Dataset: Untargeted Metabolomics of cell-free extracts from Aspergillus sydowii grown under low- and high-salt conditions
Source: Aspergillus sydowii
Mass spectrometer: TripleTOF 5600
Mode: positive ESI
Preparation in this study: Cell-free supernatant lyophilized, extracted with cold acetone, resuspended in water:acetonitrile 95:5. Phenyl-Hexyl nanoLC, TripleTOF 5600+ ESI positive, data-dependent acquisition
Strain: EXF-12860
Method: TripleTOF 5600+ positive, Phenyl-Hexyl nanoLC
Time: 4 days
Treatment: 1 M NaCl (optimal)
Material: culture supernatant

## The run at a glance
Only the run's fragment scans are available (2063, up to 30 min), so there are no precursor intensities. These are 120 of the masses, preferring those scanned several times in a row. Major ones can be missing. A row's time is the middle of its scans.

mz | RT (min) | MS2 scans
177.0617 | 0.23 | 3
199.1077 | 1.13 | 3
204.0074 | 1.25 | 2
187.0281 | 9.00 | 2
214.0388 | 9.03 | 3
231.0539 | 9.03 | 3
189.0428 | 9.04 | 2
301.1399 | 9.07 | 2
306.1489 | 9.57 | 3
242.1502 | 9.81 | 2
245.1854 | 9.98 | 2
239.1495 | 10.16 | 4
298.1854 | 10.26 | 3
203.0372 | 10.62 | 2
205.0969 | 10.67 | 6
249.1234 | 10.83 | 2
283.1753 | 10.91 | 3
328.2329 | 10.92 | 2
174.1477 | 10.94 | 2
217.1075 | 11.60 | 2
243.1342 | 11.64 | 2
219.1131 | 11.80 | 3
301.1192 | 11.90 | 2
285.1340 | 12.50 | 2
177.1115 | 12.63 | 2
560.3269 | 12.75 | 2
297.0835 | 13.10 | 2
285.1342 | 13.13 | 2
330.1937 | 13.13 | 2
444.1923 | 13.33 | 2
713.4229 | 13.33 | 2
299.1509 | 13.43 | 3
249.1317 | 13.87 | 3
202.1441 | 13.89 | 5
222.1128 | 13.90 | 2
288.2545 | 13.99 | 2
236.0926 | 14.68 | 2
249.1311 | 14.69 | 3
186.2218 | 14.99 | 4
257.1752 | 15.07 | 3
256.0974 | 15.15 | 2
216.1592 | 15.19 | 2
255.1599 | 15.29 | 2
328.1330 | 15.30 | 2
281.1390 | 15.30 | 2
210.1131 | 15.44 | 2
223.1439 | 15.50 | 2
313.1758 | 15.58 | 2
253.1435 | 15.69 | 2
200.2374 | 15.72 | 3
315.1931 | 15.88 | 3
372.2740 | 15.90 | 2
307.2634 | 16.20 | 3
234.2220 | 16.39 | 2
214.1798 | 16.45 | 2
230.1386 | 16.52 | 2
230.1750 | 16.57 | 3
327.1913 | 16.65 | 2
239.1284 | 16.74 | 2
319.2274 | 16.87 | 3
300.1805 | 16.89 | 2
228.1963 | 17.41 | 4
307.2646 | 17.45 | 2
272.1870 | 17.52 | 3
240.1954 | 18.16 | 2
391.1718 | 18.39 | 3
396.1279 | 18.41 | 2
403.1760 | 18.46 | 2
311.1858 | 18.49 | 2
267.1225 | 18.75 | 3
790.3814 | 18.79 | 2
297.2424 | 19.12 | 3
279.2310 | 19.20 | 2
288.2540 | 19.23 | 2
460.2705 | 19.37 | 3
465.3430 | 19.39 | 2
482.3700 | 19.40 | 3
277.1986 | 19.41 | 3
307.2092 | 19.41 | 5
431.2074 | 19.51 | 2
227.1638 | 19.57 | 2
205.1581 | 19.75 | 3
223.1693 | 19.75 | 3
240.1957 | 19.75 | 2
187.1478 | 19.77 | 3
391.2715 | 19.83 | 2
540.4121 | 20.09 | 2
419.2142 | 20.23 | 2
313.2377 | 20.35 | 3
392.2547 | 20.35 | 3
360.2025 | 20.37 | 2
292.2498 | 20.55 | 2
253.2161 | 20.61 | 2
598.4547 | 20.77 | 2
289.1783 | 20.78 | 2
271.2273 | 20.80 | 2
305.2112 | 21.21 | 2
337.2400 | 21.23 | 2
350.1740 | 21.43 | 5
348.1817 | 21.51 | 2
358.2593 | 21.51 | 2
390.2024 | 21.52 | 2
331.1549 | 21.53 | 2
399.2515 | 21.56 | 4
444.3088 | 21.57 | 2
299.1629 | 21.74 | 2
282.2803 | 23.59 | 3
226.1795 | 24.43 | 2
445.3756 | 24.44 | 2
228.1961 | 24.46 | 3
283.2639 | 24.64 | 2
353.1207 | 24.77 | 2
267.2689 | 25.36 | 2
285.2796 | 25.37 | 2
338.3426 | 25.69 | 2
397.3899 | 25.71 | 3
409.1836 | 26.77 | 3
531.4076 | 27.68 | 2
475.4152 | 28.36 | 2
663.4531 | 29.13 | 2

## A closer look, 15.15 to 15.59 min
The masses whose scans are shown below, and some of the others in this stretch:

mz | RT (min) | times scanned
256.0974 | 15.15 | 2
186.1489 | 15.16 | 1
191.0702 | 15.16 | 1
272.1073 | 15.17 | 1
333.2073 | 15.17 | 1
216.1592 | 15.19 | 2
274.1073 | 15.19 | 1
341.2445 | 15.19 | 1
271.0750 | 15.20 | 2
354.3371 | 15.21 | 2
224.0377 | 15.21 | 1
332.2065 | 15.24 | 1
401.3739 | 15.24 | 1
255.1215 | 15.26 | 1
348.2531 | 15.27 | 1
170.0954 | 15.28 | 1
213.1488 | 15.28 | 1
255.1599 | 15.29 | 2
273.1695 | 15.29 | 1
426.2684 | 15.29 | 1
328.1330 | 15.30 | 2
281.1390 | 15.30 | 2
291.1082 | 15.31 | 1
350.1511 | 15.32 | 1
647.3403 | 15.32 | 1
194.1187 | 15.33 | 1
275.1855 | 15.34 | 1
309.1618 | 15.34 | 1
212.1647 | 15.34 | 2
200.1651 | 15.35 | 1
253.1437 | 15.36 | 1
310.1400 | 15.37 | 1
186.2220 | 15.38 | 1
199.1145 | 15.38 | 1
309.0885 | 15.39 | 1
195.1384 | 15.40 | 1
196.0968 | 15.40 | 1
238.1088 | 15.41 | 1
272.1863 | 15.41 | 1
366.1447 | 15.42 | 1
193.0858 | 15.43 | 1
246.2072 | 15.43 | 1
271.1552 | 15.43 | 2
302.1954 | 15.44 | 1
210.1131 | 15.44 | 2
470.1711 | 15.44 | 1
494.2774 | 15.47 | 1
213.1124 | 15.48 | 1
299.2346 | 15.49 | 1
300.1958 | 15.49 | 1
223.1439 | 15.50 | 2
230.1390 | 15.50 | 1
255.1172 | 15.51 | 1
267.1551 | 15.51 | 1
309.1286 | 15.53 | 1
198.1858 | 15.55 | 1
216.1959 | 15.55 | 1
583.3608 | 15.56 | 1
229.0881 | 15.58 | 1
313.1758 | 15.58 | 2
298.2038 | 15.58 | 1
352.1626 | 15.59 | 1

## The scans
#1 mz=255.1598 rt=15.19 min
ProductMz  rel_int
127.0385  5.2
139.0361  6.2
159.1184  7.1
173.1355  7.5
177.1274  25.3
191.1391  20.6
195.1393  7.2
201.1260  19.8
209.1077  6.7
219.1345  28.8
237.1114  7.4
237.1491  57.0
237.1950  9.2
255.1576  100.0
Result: C14H23O4+; most likely C14H22O4 as [M+H]+. No structure assigned.

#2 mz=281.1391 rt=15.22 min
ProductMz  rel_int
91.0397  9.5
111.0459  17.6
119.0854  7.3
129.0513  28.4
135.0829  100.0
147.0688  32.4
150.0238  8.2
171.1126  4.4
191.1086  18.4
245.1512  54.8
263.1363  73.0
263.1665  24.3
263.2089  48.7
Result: Composition C15H21O5+; not identified further. A better scan would help confirm this. Some main peaks are unassigned, so the spectrum may be mixed.

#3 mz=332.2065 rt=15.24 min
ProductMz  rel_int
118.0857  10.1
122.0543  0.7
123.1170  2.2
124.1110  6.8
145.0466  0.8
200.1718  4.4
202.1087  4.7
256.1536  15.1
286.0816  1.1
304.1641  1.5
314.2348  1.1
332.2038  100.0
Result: Tentative formulas, best first: C16H30NO6+ 0.65. Assuming C16H30NO6+: assigned product ions: 256.1536 C13H22NO4+, 202.1087 C9H16NO4+, 124.1110 C8H14N+, 123.1170 C9H15+, 118.0857 C5H12NO2+.

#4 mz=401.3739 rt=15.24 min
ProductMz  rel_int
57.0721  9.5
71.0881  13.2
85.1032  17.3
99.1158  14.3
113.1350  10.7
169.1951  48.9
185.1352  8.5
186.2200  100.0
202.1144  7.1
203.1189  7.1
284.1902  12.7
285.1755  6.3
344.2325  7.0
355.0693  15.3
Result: By mass alone: 169.1951 C12H25+, 99.1158 C7H15+.

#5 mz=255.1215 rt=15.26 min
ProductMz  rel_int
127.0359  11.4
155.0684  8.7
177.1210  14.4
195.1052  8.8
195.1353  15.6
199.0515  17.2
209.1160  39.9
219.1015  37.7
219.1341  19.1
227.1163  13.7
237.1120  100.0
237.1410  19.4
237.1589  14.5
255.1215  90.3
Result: C13H19O5+; most likely C13H18O5 as [M+H]+. No structure assigned.
Fragment ions:
  255.1215 C13H19O5+ (precursor)
  237.1120 C13H17O4+
  219.1015 C13H15O3+
  209.1160 C12H17O3+

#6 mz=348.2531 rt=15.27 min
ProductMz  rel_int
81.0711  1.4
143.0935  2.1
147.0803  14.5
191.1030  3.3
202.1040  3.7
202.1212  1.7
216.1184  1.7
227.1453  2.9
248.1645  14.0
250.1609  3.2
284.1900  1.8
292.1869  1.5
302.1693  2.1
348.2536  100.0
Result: Ion formula probably C21H34NO3+.
Fragment ions:
  348.2536 C21H34NO3+ (precursor)
  250.1609 C18H20N+
  248.1645 C15H22NO2+
  147.0803 C10H11O+
  81.0711 C6H9+

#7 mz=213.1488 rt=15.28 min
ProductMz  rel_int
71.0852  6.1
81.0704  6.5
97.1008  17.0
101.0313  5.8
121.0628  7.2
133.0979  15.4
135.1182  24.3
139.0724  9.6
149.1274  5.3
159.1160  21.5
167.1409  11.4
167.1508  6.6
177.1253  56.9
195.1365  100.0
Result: Mass differences fit 3 H2O to 159.1160. By mass alone: 135.1182 C10H15+, 97.1008 C7H13+, 81.0704 C6H9+, 71.0852 C5H11+.

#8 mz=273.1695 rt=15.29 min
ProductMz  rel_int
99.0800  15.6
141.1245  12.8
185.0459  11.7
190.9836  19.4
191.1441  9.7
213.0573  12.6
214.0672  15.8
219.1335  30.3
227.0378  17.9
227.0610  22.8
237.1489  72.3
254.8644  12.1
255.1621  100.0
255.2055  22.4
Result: C14H25O5+; most likely C14H24O5 as [M+H]+. No structure assigned.

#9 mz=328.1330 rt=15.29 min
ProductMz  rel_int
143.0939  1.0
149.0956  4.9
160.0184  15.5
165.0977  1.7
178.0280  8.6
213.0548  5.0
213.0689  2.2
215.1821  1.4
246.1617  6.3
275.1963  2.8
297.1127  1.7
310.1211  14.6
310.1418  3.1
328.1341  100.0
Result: Mass differences fit H2O to 310.1211. Tentative formulas, best first: C14H22N3O4S+ 0.20.

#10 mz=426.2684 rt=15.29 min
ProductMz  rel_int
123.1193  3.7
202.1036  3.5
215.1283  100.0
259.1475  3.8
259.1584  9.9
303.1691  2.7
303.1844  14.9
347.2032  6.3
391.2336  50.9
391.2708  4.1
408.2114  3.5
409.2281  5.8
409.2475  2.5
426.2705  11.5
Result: C19H40NO9+; most likely C19H36O9 as [M+NH4]+. No structure assigned. A better scan would help confirm this.
Fragment ions:
  426.2705 C19H40NO9+ (precursor)
  391.2336 C19H35O8+
  215.1283 C11H19O4+
Structure candidates for C19H36O9 [M+NH4]+, most likely first:
  O=C(O)CCCCCCCC(=O)OCCOCCOCCOCCOCCO (in silico) 0.17
  other 0.83

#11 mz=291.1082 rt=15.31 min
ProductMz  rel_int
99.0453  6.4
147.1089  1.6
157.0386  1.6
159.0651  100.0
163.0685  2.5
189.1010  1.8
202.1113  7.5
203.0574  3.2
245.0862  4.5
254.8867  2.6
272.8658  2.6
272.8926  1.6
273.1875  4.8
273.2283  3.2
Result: Mass differences fit C5H8O4 to 159.0651. By mass alone: 99.0453 C5H7O2+. Tentative formulas, best first: C13H15N4O4+ 0.14.

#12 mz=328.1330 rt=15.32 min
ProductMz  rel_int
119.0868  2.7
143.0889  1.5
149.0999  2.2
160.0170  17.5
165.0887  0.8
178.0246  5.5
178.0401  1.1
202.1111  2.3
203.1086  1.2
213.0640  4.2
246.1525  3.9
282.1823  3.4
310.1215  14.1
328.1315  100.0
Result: Mass differences fit H2O to 310.1215. By mass alone: 119.0868 C9H11+. Tentative formulas, best first: C14H22N3O4S+ 0.20.

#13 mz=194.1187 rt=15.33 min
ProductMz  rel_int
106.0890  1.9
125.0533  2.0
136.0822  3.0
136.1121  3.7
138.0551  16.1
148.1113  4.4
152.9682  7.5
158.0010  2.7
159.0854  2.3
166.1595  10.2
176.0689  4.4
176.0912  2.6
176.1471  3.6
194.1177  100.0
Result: Ion formula probably C11H16NO2+.

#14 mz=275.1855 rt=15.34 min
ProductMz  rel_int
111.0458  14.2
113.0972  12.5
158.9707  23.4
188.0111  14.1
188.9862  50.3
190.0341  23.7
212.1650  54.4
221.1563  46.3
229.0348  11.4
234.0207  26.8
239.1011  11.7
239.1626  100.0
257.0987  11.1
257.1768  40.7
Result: By mass alone: 113.0972 C7H13O+.

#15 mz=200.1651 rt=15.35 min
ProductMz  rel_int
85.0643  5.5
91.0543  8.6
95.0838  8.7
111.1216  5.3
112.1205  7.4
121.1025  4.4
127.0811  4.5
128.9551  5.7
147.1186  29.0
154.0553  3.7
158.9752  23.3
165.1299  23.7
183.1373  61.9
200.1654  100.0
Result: Ion formula probably C11H22NO2+. Another ion of the same compound would help confirm this.

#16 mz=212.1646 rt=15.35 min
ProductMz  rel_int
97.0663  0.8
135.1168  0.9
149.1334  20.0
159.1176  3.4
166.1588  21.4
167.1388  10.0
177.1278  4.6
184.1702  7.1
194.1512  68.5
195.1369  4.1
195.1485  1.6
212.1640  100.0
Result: Composition C12H22NO2+; not identified further.

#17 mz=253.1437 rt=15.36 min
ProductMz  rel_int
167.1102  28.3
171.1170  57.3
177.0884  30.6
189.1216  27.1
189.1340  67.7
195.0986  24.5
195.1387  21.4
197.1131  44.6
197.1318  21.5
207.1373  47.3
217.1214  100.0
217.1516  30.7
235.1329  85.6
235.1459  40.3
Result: C14H21O4+; most likely C14H20O4 as [M+H]+. No structure assigned.

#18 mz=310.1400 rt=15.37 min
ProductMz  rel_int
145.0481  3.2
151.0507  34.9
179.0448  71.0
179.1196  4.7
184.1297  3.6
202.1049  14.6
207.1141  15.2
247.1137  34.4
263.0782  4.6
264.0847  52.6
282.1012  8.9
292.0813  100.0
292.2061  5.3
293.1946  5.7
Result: Likely calcium adduct ion: CaC14H26N2OS+.

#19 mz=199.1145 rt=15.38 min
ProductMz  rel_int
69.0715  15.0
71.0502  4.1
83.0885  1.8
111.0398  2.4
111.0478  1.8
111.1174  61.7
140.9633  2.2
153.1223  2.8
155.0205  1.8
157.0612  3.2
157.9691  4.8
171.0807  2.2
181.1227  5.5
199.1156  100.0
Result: By mass alone: 111.1174 C8H15+, 71.0502 C4H7O+. Tentative formulas, best first: C11H19OS+ 0.10.

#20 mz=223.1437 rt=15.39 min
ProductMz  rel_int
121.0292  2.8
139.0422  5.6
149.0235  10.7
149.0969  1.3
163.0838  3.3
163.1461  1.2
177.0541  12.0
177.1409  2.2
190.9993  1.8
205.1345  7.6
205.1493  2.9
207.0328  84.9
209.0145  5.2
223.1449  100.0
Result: Likely siloxane background ion.

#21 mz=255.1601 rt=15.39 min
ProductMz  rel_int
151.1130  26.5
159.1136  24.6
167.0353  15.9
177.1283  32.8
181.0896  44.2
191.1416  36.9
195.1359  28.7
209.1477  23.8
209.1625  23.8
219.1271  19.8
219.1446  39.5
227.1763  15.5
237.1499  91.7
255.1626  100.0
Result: Elutes with scan 8, and together they fit one molecule, C14H24O5, as [M+H]+ there and [M+H-H2O]+ here. Going by this scan only: Mass differences fit H2O to 237.1499. By mass alone: 151.1130 C10H15O+.

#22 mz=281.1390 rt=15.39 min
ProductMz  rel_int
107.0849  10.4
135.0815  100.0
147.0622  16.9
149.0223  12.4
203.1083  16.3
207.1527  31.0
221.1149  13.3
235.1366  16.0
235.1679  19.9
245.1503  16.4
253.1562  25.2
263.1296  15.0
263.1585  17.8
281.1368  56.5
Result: C15H21O5+; most likely C15H20O5 as [M+H]+. No structure assigned.

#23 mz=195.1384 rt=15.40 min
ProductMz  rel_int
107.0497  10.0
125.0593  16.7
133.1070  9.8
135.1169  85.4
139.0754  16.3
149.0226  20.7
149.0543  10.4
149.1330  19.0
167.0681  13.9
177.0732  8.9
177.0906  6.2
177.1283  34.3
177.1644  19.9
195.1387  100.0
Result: C12H19O2+; most likely C12H18O2 as [M+H]+. No structure assigned.
Fragment ions:
  195.1387 C12H19O2+ (precursor)
  177.1283 C12H17O+
  149.1330 C11H17+
  139.0754 C8H11O2+
  135.1169 C10H15+
  125.0593 C7H9O2+
  107.0497 C7H7O+

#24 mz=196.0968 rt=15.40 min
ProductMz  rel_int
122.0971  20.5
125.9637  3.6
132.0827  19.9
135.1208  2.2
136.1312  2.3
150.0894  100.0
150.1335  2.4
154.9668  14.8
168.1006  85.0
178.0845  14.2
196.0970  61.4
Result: Composition C10H14NO3+; not identified further. A better scan would help confirm this.

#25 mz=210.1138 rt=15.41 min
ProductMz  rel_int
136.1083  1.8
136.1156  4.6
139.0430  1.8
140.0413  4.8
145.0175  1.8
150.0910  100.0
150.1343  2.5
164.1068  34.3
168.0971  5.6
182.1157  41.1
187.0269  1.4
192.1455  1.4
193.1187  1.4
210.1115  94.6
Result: Composition C11H16NO3+; not identified further. A better scan would help confirm this.
Fragment ions:
  210.1115 C11H16NO3+ (precursor)
  164.1068 C10H14NO+
  150.0910 C9H12NO+

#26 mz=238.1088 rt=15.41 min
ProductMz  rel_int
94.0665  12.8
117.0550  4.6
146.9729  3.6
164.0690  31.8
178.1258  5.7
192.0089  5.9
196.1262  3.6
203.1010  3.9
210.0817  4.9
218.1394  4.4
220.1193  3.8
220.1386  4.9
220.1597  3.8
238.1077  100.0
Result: By mass alone: 117.0550 C5H9O3+, 94.0665 C6H8N+.

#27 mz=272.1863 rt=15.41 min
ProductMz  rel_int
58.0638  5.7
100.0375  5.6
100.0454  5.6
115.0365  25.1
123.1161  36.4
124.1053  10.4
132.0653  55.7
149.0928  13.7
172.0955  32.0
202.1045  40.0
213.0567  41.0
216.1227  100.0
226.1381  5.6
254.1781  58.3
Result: Mass differences fit C4H8 to 216.1227. By mass alone: 132.0653 C5H10NO3+.

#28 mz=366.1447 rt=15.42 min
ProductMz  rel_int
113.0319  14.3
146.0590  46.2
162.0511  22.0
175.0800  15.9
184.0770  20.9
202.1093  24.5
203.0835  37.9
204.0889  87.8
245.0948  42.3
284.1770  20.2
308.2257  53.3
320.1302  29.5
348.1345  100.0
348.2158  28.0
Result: Mass differences fit H2O to 348.1345.

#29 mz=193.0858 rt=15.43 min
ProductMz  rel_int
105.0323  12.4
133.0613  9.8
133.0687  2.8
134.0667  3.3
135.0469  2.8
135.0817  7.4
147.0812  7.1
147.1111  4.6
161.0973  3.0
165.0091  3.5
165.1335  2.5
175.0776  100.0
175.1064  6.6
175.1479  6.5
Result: C11H13O3+; most likely C11H12O3 as [M+H]+. No structure assigned.

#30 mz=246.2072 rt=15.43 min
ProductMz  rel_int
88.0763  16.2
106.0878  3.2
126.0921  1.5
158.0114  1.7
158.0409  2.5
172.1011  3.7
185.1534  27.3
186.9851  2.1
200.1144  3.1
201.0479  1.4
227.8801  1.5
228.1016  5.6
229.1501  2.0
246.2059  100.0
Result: By mass alone: 106.0878 C4H12NO2+, 88.0763 C4H10NO+. Tentative formulas, best first: C13H28NO3+ 0.32.

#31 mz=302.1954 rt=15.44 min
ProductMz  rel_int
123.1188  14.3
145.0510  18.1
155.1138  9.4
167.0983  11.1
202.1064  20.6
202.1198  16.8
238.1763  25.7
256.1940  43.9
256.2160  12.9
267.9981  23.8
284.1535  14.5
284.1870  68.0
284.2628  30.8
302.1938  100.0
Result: Ion formula probably C15H28NO5+.

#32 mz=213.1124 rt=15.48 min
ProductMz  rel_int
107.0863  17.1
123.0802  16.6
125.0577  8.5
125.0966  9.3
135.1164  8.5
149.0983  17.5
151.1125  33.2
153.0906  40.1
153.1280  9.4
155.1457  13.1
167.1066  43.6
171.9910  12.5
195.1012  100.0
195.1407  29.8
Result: C11H17O4+; most likely C11H16O4 as [M+H]+. No structure assigned.
Fragment ions:
  195.1012 C11H15O3+
  167.1066 C10H15O2+
  153.0906 C9H13O2+
  151.1125 C10H15O+
  135.1164 C10H15+
  125.0966 C8H13O+
  123.0802 C8H11O+
  107.0863 C8H11+

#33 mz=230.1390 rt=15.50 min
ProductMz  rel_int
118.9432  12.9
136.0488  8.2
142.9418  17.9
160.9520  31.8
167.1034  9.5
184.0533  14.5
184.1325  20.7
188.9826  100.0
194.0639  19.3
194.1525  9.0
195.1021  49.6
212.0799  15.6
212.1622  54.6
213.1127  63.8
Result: Comes out with scan 32, and the two masses fit one molecule, C11H16O4, as [M+H]+ there and [M+NH4]+ here. That would make the ion C11H20NO4+.

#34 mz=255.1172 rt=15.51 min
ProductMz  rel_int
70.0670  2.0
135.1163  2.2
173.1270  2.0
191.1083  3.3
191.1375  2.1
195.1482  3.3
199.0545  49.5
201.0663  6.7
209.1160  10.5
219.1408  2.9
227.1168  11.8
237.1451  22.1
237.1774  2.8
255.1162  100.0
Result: Composition C12H19N2O2S+; not identified further. A better scan would help confirm this.

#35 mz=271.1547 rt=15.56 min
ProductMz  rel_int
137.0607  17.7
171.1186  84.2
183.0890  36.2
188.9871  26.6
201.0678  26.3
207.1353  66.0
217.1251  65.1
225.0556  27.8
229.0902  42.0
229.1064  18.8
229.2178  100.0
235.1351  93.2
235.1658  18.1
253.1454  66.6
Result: Ion formula probably C14H23O5+.

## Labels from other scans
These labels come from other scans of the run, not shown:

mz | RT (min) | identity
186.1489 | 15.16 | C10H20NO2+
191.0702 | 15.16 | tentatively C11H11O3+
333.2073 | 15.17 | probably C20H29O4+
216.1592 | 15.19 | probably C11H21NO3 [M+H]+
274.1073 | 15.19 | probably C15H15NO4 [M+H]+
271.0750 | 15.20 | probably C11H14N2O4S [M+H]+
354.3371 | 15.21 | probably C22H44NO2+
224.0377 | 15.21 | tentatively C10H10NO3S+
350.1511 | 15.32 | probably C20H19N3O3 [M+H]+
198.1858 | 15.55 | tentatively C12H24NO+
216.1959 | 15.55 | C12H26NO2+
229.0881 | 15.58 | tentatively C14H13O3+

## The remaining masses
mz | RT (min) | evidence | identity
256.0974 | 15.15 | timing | probably [M+H-H2O]+ of the molecule that gives 274.1073 (C15H15NO4)
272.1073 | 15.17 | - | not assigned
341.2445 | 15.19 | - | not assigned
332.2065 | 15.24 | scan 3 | not assigned
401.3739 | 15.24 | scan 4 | not assigned
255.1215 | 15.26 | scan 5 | probably C13H18O5 [M+H]+
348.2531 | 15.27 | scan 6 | tentatively C21H34NO3+
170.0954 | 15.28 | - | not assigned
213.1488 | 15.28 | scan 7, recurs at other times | not assigned (perhaps background, or a peak's tail)
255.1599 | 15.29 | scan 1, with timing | probably [M+H-H2O]+ of the molecule that gives 273.1695 (C14H24O5)
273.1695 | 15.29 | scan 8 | probably C14H24O5 [M+H]+
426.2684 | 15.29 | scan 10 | probably C19H36O9 [M+NH4]+
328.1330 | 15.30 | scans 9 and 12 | not assigned
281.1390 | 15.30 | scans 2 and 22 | probably C15H20O5 [M+H]+
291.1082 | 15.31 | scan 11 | not assigned
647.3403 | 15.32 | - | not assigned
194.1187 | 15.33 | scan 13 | tentatively C11H16NO2+
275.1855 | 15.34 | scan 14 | not assigned
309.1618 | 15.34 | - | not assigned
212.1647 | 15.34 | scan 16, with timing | probably [M+NH4]+ of the molecule that gives 195.1384 (C12H18O2)
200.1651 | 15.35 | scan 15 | tentatively C11H22NO2+
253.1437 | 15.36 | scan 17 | probably C14H20O4 [M+H]+
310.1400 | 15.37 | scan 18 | probably a calcium adduct ion
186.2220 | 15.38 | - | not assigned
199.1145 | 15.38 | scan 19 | not assigned
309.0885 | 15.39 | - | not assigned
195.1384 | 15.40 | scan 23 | probably C12H18O2 [M+H]+
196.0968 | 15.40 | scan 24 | probably C10H14NO3+
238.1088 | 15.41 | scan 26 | not assigned
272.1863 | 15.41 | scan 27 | not assigned
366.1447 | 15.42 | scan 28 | not assigned
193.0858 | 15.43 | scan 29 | probably C11H12O3 [M+H]+
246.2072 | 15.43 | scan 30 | not assigned
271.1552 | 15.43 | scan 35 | tentatively C14H23O5+
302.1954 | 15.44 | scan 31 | tentatively C15H28NO5+
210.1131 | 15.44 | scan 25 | probably C11H16NO3+
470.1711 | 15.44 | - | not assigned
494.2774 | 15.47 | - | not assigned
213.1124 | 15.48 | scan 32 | probably C11H16O4 [M+H]+
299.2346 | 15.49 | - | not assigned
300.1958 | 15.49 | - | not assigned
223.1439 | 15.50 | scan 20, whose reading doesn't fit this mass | not assigned
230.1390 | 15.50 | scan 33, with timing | probably [M+NH4]+ of the molecule that gives 213.1124 (C11H16O4)
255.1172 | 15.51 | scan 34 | probably C12H19N2O2S+
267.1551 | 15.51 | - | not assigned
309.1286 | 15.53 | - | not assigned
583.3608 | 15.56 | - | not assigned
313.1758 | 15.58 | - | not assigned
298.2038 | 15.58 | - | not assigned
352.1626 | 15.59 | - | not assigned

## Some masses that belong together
- At 15.19 min, 2 masses probably come from one molecule, C15H15NO4: 274.1073 [M+H]+ and 256.0974 [M+H-H2O]+.
- At 15.29 min, 2 masses probably come from one molecule, C14H24O5: 273.1695 [M+H]+ and 255.1599 [M+H-H2O]+.
- At 15.40 min, 2 masses probably come from one molecule, C12H18O2: 195.1384 [M+H]+ and 212.1647 [M+NH4]+.
- At 15.48 min, 2 masses probably come from one molecule, C11H16O4: 213.1124 [M+H]+ and 230.1390 [M+NH4]+.